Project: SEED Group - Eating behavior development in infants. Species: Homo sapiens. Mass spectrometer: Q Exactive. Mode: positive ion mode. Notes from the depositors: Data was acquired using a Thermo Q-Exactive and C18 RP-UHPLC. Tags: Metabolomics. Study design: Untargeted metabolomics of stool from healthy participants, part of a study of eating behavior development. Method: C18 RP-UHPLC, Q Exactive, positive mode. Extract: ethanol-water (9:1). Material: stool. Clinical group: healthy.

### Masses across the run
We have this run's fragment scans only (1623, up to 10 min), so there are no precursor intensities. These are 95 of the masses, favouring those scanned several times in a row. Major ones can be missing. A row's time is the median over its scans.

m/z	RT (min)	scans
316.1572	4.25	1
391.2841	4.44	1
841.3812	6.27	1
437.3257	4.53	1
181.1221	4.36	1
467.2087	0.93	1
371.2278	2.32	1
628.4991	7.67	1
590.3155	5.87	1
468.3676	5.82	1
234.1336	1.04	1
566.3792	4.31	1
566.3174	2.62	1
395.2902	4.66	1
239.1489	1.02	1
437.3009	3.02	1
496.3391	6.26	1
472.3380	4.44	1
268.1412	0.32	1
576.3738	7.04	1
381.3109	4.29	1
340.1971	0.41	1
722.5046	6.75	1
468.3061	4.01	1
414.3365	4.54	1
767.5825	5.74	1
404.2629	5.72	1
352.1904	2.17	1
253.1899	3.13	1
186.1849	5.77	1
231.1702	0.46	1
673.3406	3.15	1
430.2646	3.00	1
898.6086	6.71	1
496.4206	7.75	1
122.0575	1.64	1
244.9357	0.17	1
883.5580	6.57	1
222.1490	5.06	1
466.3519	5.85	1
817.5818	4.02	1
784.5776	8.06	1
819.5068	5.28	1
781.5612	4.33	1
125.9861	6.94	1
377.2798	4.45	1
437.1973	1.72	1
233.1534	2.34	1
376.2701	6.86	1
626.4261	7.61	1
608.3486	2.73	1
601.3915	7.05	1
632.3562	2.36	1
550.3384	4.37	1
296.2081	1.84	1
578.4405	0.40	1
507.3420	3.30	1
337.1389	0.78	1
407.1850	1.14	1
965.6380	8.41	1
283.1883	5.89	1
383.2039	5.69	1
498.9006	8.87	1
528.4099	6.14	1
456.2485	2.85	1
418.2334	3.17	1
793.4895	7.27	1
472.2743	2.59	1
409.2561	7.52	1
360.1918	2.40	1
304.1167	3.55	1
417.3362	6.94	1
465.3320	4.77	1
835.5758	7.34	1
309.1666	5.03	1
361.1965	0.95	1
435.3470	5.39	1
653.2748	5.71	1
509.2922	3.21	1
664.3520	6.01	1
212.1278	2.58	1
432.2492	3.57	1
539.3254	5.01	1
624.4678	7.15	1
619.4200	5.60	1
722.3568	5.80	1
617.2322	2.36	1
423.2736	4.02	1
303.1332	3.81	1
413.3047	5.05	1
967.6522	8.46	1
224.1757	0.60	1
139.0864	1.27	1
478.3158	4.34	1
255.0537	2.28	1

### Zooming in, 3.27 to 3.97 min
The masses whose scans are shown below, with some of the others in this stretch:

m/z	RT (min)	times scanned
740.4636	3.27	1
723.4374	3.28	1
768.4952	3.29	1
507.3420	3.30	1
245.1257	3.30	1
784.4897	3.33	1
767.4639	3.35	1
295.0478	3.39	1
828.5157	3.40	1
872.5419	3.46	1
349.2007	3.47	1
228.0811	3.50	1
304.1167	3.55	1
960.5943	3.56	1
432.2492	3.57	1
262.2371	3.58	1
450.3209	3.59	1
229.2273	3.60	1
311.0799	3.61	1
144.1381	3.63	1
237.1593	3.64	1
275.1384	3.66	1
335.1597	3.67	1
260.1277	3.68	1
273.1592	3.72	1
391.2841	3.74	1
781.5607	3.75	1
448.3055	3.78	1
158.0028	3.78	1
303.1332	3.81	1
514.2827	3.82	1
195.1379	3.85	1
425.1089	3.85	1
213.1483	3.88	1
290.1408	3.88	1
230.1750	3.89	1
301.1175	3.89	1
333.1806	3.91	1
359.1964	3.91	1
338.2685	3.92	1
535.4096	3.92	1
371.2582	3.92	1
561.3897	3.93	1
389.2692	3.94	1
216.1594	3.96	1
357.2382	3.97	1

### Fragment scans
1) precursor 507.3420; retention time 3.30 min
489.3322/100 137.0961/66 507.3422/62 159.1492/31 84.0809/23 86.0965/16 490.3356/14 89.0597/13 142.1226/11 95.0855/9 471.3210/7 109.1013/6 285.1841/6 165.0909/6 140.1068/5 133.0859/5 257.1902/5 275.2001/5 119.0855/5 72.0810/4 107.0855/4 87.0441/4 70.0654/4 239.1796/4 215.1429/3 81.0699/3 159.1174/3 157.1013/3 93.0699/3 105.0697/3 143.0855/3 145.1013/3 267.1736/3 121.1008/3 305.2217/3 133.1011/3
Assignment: Likely formula C28H46N2O6 ([M+H]+, ion C28H47N2O6+). (p = 0.78).
Annotated peaks: 507.3422 C28H47N2O6+ (precursor); 489.3322 C28H45N2O5+ (H2O lost); 471.3210 C28H43N2O4+ (2 H2O lost); 285.1841 C19H25O2+; 275.2001 C18H27O2+; 257.1902 C18H25O+; 165.0909 C10H13O2+; 159.1492 C8H19N2O+; 142.1226 C8H16NO+; 140.1068 C8H14NO+; 137.0961 C9H13O+; 119.0855 C9H11+; 109.1013 C8H13+; 107.0855 C8H11+; 95.0855 C7H11+; 86.0965 C5H12N+; 84.0809 C5H10N+; 72.0810 C4H10N+

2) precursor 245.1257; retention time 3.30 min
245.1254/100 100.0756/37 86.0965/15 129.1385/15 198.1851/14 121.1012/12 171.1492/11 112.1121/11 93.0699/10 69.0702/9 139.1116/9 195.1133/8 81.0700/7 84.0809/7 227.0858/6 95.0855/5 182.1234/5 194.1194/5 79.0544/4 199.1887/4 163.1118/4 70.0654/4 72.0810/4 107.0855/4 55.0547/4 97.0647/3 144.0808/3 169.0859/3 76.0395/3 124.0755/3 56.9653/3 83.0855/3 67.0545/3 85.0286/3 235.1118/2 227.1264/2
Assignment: Likely formula C12H18N2O2 ([M+Na]+, ion C12H18N2NaO2+). (p = 0.91). Class: Organooxygen compounds. This ion alone may not settle the call.
Annotated peaks: 245.1254 C12H18N2NaO2+ (precursor); 195.1133 C10H15N2O2+ (C2H3Na lost); 163.1118 C11H15O+ (CH3N2NaO lost); 144.0808 C10H10N+; 139.1116 C9H15O+; 124.0755 C7H10NO+; 121.1012 C9H13+; 112.1121 C7H14N+; 107.0855 C8H11+; 100.0756 C5H10NO+; 97.0647 C6H9O+; 95.0855 C7H11+; 93.0699 C7H9+; 86.0965 C5H12N+; 85.0286 C4H5O2+; 84.0809 C5H10N+; 83.0855 C6H11+; 81.0700 C6H9+; 79.0544 C6H7+; 76.0395 C2H6NO2+; 72.0810 C4H10N+; 70.0654 C4H8N+; 69.0702 C5H9+; 67.0545 C5H7+; 55.0547 C4H7+

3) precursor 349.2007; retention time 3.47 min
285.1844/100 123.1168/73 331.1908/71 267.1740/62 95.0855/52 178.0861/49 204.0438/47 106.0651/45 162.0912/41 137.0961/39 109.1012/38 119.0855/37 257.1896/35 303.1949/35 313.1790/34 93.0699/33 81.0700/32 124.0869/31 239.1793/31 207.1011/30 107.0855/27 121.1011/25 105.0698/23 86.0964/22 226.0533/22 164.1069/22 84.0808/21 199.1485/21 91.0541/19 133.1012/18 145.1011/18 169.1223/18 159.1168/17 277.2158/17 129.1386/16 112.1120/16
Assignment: Level 4: C20H29O5+.
Annotated peaks: 331.1908 C20H27O4+ (H2O lost); 313.1790 C20H25O3+ (2 H2O lost); 303.1949 C19H27O3+ (CH2O2 lost); 285.1844 C19H25O2+ (CH2O2 + H2O lost); 277.2158 C18H29O2+ (C2O3 lost); 267.1740 C19H23O+; 257.1896 C18H25O+ (C2H4O4 lost); 239.1793 C18H23+; 207.1011 C12H15O3+; 199.1485 C15H19+; 169.1223 C10H17O2+; 159.1168 C12H15+; 145.1011 C11H13+; 137.0961 C9H13O+; 133.1012 C10H13+; 123.1168 C9H15+; 121.1011 C9H13+; 119.0855 C9H11+; 109.1012 C8H13+; 107.0855 C8H11+; 105.0698 C8H9+; 95.0855 C7H11+; 93.0699 C7H9+; 91.0541 C7H7+; 81.0700 C6H9+

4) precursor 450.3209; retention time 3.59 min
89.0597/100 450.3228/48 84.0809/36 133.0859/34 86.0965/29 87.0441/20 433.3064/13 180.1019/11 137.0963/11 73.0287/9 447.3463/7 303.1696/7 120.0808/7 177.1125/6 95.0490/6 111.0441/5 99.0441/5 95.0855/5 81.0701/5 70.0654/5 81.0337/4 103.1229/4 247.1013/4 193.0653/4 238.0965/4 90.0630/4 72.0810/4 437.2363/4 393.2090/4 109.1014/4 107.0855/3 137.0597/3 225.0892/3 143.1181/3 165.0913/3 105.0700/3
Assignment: Tentative composition C26H44NO5+. (p = 0.78).
Annotated peaks: 450.3228 C26H44NO5+ (precursor); 180.1019 C10H14NO2+; 137.0963 C9H13O+; 120.0808 C8H10N+; 111.0441 C6H7O2+; 99.0441 C5H7O2+; 95.0855 C7H11+; 95.0490 C6H7O+; 87.0441 C4H7O2+; 86.0965 C5H12N+; 84.0809 C5H10N+; 81.0701 C6H9+; 81.0337 C5H5O+; 73.0287 C3H5O2+; 70.0654 C4H8N+

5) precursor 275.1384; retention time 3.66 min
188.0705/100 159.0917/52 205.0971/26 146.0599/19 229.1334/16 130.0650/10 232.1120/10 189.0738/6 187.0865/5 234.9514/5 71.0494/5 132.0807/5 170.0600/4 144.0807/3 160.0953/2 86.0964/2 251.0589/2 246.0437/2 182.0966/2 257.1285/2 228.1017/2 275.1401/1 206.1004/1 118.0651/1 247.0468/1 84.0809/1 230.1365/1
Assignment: Likely formula C15H18N2O3 ([M+H]+, ion C15H19N2O3+). (p = 0.99). Class: Carboxylic acids and derivatives.
Annotated peaks: 275.1401 C15H19N2O3+ (precursor); 229.1334 C14H17N2O+ (CH2O2 lost); 205.0971 C11H13N2O2+ (C4H6O lost); 188.0705 C11H10NO2+ (C4H9NO lost); 187.0865 C11H11N2O+ (C4H8O2 lost); 159.0917 C10H11N2+; 146.0599 C9H8NO+; 132.0807 C9H10N+; 130.0650 C9H8N+; 71.0494 C4H7O+
Chance of each structure for C15H18N2O3 [M+H]+: 3-(1H-indol-3-yl)-2-(2-methylpropanamido)propanoic acid, CC(C)C(=O)NC(Cc1c[nH]c2ccccc12)C(=O)O: 0.07; C4:0 N-Acyl Tryptophan, CCCC(=O)NC(Cc1c[nH]c2ccccc12)C(=O)O (in silico): 0.05; none of these: 0.88

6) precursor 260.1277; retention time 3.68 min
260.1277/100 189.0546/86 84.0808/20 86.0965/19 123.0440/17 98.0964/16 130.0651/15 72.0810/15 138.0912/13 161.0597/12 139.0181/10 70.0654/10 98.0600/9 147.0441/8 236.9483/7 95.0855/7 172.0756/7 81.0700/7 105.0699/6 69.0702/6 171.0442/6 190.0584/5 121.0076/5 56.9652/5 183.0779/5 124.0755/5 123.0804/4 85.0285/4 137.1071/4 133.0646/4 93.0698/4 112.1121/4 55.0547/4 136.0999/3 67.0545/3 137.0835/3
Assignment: Ion formula C15H18NO3+; adduct and structure open. (p = 0.99).
Annotated peaks: 260.1277 C15H18NO3+ (precursor); 189.0546 C11H9O3+ (C4H9N lost); 172.0756 C11H10NO+ (C4H8O2 lost); 171.0442 C11H7O2+ (C4H11NO lost); 161.0597 C10H9O2+ (C5H9NO lost); 147.0441 C9H7O2+; 138.0912 C8H12NO+; 133.0646 C9H9O+; 130.0651 C9H8N+; 124.0755 C7H10NO+; 123.0804 C8H11O+; 123.0440 C7H7O2+; 112.1121 C7H14N+; 105.0699 C8H9+; 98.0964 C6H12N+; 98.0600 C5H8NO+; 95.0855 C7H11+; 93.0698 C7H9+; 86.0965 C5H12N+; 85.0285 C4H5O2+; 84.0808 C5H10N+; 81.0700 C6H9+; 72.0810 C4H10N+; 70.0654 C4H8N+; 69.0702 C5H9+; 55.0547 C4H7+

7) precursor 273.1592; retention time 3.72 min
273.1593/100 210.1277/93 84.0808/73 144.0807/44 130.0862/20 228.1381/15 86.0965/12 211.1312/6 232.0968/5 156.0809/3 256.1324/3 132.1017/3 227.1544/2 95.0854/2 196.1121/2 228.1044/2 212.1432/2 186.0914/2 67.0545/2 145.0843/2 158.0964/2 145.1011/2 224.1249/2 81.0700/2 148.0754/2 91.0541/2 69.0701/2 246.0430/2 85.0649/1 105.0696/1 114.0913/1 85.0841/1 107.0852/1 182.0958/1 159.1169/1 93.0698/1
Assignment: Likely formula C16H20N2O2 ([M+H]+, ion C16H21N2O2+). (p = 0.93). Class: Carboxylic acids and derivatives.
Annotated peaks: 273.1593 C16H21N2O2+ (precursor); 228.1381 C15H18NO+ (CH3NO lost); 210.1277 C15H16N+ (CH5NO2 lost); 144.0807 C10H10N+; 130.0862 C6H12NO2+; 86.0965 C5H12N+; 84.0808 C5H10N+

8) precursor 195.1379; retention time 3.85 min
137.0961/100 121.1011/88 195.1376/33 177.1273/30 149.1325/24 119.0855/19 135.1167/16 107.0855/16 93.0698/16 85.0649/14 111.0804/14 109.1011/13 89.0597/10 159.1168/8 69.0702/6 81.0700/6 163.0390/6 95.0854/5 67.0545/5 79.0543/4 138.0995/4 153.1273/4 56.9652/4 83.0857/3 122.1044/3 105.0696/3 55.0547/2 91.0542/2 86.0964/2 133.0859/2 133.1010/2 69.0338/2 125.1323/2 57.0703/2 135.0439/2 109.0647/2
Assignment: Ion formula C12H19O2+; adduct and structure open. (p = 1.00).
Annotated peaks: 195.1376 C12H19O2+ (precursor); 177.1273 C12H17O+ (H2O lost); 159.1168 C12H15+ (2 H2O lost); 149.1325 C11H17+ (CH2O2 lost); 137.0961 C9H13O+ (C3H6O lost); 135.1167 C10H15+ (C2H4O2 lost); 121.1011 C9H13+ (C3H6O2 lost); 119.0855 C9H11+ (C3H8O2 lost); 111.0804 C7H11O+ (C5H8O lost); 109.1011 C8H13+ (C4H6O2 lost); 107.0855 C8H11+ (C4H8O2 lost); 95.0854 C7H11+; 93.0698 C7H9+; 85.0649 C5H9O+; 81.0700 C6H9+; 79.0543 C6H7+; 69.0702 C5H9+; 67.0545 C5H7+

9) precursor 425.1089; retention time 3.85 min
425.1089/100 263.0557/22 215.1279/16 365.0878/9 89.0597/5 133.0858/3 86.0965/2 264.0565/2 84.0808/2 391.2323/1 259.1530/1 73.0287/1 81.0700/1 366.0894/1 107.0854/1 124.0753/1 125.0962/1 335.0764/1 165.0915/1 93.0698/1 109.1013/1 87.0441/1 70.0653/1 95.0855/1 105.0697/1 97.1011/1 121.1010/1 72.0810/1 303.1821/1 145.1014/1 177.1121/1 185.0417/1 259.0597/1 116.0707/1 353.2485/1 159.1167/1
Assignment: Neutral losses: C2H4O2 to 365.0878, C6H10O5 to 263.0557. By mass alone: 133.0858 C6H13O3+, 107.0854 C8H11+, 89.0597 C4H9O2+, 86.0965 C5H12N+, 84.0808 C5H10N+, 81.0700 C6H9+, 73.0287 C3H5O2+. Formula candidates: C16H23N2NaO8P+, score 0.17.

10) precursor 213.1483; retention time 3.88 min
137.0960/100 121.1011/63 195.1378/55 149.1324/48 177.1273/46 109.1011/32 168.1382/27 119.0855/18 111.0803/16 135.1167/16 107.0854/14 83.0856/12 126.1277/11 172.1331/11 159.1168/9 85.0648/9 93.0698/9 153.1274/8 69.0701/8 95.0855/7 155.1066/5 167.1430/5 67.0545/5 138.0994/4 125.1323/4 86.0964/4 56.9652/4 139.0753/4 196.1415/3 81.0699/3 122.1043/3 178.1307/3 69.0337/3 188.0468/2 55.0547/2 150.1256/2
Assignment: Likely formula C12H20O3 ([M+H]+, ion C12H21O3+). (p = 0.92).
Annotated peaks: 195.1378 C12H19O2+ (H2O lost); 177.1273 C12H17O+ (2 H2O lost); 167.1430 C11H19O+ (CH2O2 lost); 159.1168 C12H15+ (3 H2O lost); 155.1066 C9H15O2+ (C3H6O lost); 153.1274 C10H17O+ (C2H4O2 lost); 149.1324 C11H17+ (CH2O2 + H2O lost); 137.0960 C9H13O+ (C3H8O2 lost); 135.1167 C10H15+ (C2H6O3 lost); 125.1323 C9H17+ (C3H4O3 lost); 121.1011 C9H13+ (C3H8O3 lost); 119.0855 C9H11+; 111.0803 C7H11O+; 109.1011 C8H13+; 107.0854 C8H11+; 95.0855 C7H11+; 93.0698 C7H9+; 85.0648 C5H9O+; 83.0856 C6H11+; 69.0701 C5H9+; 67.0545 C5H7+

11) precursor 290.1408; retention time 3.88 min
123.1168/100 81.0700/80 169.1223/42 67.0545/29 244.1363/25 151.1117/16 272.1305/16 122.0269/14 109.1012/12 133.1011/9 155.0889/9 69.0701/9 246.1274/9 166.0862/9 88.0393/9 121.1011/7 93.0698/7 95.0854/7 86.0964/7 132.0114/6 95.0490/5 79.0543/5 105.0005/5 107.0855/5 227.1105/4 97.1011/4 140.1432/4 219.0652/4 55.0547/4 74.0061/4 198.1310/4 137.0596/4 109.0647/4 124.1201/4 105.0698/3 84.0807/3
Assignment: Likely formula C13H23NO4S ([M+H]+, ion C13H24NO4S+). (p = 0.80). Class: Carboxylic acids and derivatives.
Annotated peaks: 272.1305 C13H22NO3S+ (H2O lost); 244.1363 C12H22NO2S+ (CH2O2 lost); 227.1105 C12H19O2S+ (CH5NO2 lost); 198.1310 C11H20NS+ (C2H4O4 lost); 169.1223 C10H17O2+; 166.0862 C9H12NO2+; 155.0889 C9H15S+; 151.1117 C10H15O+; 140.1432 C9H18N+; 133.1011 C10H13+; 132.0114 C4H6NO2S+; 123.1168 C9H15+; 122.0269 C3H8NO2S+; 121.1011 C9H13+; 109.1012 C8H13+; 107.0855 C8H11+; 105.0005 C3H5O2S+; 97.1011 C7H13+; 95.0854 C7H11+; 95.0490 C6H7O+; 93.0698 C7H9+; 88.0393 C3H6NO2+; 86.0964 C5H12N+; 81.0700 C6H9+; 79.0543 C6H7+; 74.0061 C2H4NS+; 69.0701 C5H9+; 67.0545 C5H7+; 55.0547 C4H7+

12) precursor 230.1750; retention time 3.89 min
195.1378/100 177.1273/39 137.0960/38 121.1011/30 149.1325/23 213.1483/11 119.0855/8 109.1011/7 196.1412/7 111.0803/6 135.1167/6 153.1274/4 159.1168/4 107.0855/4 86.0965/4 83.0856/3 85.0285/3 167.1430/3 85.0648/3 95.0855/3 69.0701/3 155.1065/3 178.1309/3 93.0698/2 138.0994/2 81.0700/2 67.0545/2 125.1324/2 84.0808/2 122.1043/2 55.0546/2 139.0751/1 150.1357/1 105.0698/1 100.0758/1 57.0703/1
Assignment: Appears at about the same time as scan 10, and together they fit one molecule, C12H20O3, as [M+H]+ there and [M+NH4]+ here. The ion is then C12H24NO3+.
Annotated peaks: 213.1483 C12H21O3+ (NH3 lost); 195.1378 C12H19O2+ (H2O + NH3 lost); 177.1273 C12H17O+ (2 H2O + NH3 lost); 167.1430 C11H19O+ (CH5NO2 lost); 155.1065 C9H15O2+ (C3H9NO lost); 153.1274 C10H17O+ (C2H7NO2 lost); 149.1325 C11H17+; 137.0960 C9H13O+; 135.1167 C10H15+; 121.1011 C9H13+; 119.0855 C9H11+; 111.0803 C7H11O+; 109.1011 C8H13+; 107.0855 C8H11+; 105.0698 C8H9+; 95.0855 C7H11+; 93.0698 C7H9+; 85.0648 C5H9O+; 83.0856 C6H11+; 81.0700 C6H9+; 69.0701 C5H9+

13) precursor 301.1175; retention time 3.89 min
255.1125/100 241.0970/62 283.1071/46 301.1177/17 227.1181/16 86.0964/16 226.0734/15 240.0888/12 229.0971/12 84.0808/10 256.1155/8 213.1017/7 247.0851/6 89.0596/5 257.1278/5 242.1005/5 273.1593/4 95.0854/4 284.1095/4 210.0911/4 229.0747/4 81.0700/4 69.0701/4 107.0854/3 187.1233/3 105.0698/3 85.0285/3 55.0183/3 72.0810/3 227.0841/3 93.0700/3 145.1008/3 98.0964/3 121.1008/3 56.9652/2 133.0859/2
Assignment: Likely formula C16H16N2O4 ([M+H]+, ion C16H17N2O4+). (p = 0.88).
Annotated peaks: 301.1177 C16H17N2O4+ (precursor); 283.1071 C16H15N2O3+ (H2O lost); 257.1278 C15H17N2O2+ (CO2 lost); 255.1125 C15H15N2O2+ (CH2O2 lost); 241.0970 C14H13N2O2+ (C2H4O2 lost); 240.0888 C14H12N2O2+•; 229.0971 C13H13N2O2+ (C3H4O2 lost); 227.1181 C14H15N2O+ (C2H2O3 lost); 226.0734 C13H10N2O2+•; 213.1017 C13H13N2O+ (C3H4O3 lost); 210.0911 C14H12NO+ (C2H5NO3 lost); 95.0854 C7H11+; 84.0808 C5H10N+
Chance of each structure for C16H16N2O4 [M+H]+: C=CC1=C(C)C(=CC2=NC(=O)C(CCC(=O)O)=C2C)NC1=O: 0.10; none of these: 0.90

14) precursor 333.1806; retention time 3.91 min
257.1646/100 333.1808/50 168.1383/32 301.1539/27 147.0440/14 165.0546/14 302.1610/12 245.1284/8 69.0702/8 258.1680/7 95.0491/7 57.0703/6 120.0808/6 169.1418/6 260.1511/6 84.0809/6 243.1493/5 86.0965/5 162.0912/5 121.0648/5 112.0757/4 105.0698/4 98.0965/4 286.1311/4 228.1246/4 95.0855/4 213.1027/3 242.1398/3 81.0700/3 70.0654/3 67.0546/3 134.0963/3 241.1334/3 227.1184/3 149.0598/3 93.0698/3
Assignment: Tentative composition C18H25N2O4+. (p = 0.52).
Annotated peaks: 333.1808 C18H25N2O4+ (precursor); 301.1539 C17H21N2O3+ (CH4O lost); 257.1646 C16H21N2O+ (C2H4O3 lost); 245.1284 C14H17N2O2+ (C4H8O2 lost); 243.1493 C15H19N2O+ (C3H6O3 lost); 168.1383 C10H18NO+; 165.0546 C9H9O3+; 162.0912 C10H12NO+; 147.0440 C9H7O2+; 121.0648 C8H9O+; 120.0808 C8H10N+; 112.0757 C6H10NO+; 105.0698 C8H9+; 98.0965 C6H12N+; 95.0491 C6H7O+; 86.0965 C5H12N+; 84.0809 C5H10N+; 69.0702 C5H9+; 57.0703 C4H9+

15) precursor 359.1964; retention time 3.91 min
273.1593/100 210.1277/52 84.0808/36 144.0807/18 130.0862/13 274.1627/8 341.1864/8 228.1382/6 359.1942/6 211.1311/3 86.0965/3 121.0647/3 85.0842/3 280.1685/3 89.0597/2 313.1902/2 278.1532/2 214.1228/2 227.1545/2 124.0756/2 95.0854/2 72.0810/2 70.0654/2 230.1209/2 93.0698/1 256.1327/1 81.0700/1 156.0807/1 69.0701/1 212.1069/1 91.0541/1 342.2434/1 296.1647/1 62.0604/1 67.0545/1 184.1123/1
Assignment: Ion formula C20H27N2O4+; adduct and structure open. (p = 0.93).
Annotated peaks: 359.1942 C20H27N2O4+ (precursor); 341.1864 C20H25N2O3+ (H2O lost); 273.1593 C16H21N2O2+ (C4H6O2 lost); 228.1382 C15H18NO+; 210.1277 C15H16N+; 144.0807 C10H10N+; 130.0862 C6H12NO2+; 84.0808 C5H10N+

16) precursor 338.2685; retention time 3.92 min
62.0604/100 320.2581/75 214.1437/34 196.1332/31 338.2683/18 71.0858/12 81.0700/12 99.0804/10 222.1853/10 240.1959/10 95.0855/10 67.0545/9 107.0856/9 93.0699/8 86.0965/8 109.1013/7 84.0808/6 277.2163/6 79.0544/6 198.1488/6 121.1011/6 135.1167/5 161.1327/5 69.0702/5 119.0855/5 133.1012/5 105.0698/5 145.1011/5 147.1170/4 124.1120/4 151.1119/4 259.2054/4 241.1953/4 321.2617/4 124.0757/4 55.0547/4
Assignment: A weak lead: NAE 18:3;O, C20H35NO3, [M+H]+. (p = 0.70).
Annotated peaks: 338.2683 C20H36NO3+ (precursor); 320.2581 C20H34NO2+ (H2O lost); 277.2163 C18H29O2+ (C2H7NO lost); 240.1959 C14H26NO2+ (C6H10O lost); 222.1853 C14H24NO+; 214.1437 C11H20NO3+; 198.1488 C11H20NO2+; 196.1332 C11H18NO2+; 161.1327 C12H17+; 147.1170 C11H15+; 145.1011 C11H13+; 135.1167 C10H15+; 133.1012 C10H13+; 121.1011 C9H13+; 119.0855 C9H11+; 109.1013 C8H13+; 107.0856 C8H11+; 105.0698 C8H9+; 99.0804 C6H11O+; 95.0855 C7H11+; 93.0699 C7H9+; 86.0965 C5H12N+; 84.0808 C5H10N+; 81.0700 C6H9+; 79.0544 C6H7+; 71.0858 C5H11+; 69.0702 C5H9+; 67.0545 C5H7+; 62.0604 C2H8NO+

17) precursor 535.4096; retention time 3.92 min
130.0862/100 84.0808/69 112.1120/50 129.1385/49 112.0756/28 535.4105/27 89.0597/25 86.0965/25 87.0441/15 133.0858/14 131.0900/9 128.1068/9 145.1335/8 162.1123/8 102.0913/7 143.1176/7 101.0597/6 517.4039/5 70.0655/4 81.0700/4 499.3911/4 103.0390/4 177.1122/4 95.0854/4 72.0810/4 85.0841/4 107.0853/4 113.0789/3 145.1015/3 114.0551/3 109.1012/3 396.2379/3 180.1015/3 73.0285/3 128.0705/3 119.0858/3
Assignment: Likely formula C31H54N2O5 ([M+H]+, ion C31H55N2O5+). (p = 0.82).
Annotated peaks: 535.4105 C31H55N2O5+ (precursor); 499.3911 C31H51N2O3+ (2 H2O lost); 162.1123 C7H16NO3+; 145.1335 C7H17N2O+; 143.1176 C7H15N2O+; 130.0862 C6H12NO2+; 129.1385 C7H17N2+; 128.1068 C7H14NO+; 112.1120 C7H14N+; 112.0756 C6H10NO+; 103.0390 C4H7O3+; 102.0913 C5H12NO+; 101.0597 C5H9O2+; 87.0441 C4H7O2+; 86.0965 C5H12N+; 84.0808 C5H10N+; 81.0700 C6H9+; 70.0655 C4H8N+

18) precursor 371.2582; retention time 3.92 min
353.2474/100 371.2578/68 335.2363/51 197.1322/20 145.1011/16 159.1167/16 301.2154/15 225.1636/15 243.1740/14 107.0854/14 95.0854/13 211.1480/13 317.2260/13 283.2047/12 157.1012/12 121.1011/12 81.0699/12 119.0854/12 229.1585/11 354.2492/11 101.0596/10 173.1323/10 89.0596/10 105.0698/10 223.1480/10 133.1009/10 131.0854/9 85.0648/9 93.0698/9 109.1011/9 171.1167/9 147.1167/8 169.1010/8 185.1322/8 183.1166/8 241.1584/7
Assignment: Ion formula C24H35O3+; adduct and structure open. (p = 1.00). Class: Steroids and steroid derivatives.
Annotated peaks: 371.2578 C24H35O3+ (precursor); 353.2474 C24H33O2+ (H2O lost); 335.2363 C24H31O+ (2 H2O lost); 317.2260 C24H29+ (3 H2O lost); 301.2154 C20H29O2+ (C4H6O lost); 283.2047 C20H27O+ (C4H8O2 lost); 243.1740 C17H23O+; 241.1584 C17H21O+; 229.1585 C16H21O+; 225.1636 C17H21+; 223.1480 C17H19+; 211.1480 C16H19+; 197.1322 C15H17+; 185.1322 C14H17+; 183.1166 C14H15+; 173.1323 C13H17+; 171.1167 C13H15+; 169.1010 C13H13+; 159.1167 C12H15+; 157.1012 C12H13+; 147.1167 C11H15+; 145.1011 C11H13+; 133.1009 C10H13+; 131.0854 C10H11+; 121.1011 C9H13+; 119.0854 C9H11+; 109.1011 C8H13+; 107.0854 C8H11+; 105.0698 C8H9+; 101.0596 C5H9O2+; 95.0854 C7H11+; 93.0698 C7H9+; 85.0648 C5H9O+; 81.0699 C6H9+

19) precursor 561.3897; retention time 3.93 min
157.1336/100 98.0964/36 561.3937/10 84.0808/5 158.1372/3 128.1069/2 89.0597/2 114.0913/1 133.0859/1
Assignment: Formula candidates: C32H53N2O6+, score 0.72. Assuming C32H53N2O6+: assigned ions: 157.1336 C8H17N2O+, 98.0964 C6H12N+, 84.0808 C5H10N+.

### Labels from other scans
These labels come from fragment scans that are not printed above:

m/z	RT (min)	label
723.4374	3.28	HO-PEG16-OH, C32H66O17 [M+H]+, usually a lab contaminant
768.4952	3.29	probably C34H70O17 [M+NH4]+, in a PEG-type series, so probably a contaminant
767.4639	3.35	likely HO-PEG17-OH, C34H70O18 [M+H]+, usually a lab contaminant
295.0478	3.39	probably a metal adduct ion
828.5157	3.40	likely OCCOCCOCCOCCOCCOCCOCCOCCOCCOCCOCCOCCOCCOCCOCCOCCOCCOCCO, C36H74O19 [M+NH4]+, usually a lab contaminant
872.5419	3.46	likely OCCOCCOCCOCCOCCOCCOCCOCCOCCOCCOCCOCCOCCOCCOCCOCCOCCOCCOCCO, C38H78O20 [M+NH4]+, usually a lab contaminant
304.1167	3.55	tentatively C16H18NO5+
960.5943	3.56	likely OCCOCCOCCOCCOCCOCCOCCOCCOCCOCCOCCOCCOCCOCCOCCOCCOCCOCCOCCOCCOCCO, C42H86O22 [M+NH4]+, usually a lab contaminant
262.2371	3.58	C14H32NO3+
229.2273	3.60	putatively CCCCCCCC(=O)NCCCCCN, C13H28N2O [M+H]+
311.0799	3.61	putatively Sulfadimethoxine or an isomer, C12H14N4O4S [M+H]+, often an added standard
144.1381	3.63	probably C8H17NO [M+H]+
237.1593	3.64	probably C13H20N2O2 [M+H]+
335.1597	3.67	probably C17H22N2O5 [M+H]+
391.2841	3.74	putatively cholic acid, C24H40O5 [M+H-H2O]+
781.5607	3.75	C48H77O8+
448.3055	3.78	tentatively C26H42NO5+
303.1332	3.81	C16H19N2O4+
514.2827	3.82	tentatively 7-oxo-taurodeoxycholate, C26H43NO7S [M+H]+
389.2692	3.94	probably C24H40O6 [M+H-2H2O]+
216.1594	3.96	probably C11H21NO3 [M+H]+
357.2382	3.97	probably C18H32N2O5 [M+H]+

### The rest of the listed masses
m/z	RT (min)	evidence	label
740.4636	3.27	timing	probably [M+NH4]+ of the molecule that gives 723.4374 (HO-PEG16-OH), usually a lab contaminant
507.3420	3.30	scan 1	probably C28H46N2O6 [M+H]+
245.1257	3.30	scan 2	probably C12H18N2O2 [M+Na]+
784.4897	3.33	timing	probably [M+NH4]+ of the molecule that gives 767.4639 (likely HO-PEG17-OH), usually a lab contaminant
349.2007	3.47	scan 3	C20H29O5+
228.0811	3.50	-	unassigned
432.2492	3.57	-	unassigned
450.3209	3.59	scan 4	tentatively C26H44NO5+
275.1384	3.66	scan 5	probably C15H18N2O3 [M+H]+
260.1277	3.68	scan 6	C15H18NO3+
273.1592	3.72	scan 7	probably C16H20N2O2 [M+H]+
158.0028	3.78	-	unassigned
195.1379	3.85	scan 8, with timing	probably [M+H-H2O]+ of the molecule that gives 213.1483 (C12H20O3)
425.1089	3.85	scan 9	unassigned
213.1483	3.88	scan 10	probably C12H20O3 [M+H]+
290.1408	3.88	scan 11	probably C13H23NO4S [M+H]+
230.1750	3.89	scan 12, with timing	probably [M+NH4]+ of the molecule that gives 213.1483 (C12H20O3)
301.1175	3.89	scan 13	probably C16H16N2O4 [M+H]+
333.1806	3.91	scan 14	tentatively C18H25N2O4+
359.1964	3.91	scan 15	C20H27N2O4+
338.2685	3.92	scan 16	tentatively NAE 18:3;O, C20H35NO3 [M+H]+
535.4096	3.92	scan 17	probably C31H54N2O5 [M+H]+
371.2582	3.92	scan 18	C24H35O3+
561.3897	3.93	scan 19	unassigned

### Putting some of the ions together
- At 3.28 min, 2 masses probably come from one molecule, HO-PEG16-OH (C32H66O17), usually a lab contaminant: 723.4374 [M+H]+ and 740.4636 [M+NH4]+.
- At 3.35 min, 2 masses probably come from one molecule, likely HO-PEG17-OH (C34H70O18), usually a lab contaminant: 767.4639 [M+H]+ and 784.4897 [M+NH4]+.
- At 3.88 min, 3 masses probably come from one molecule, C12H20O3: 213.1483 [M+H]+, 230.1750 [M+NH4]+ and 195.1379 [M+H-H2O]+.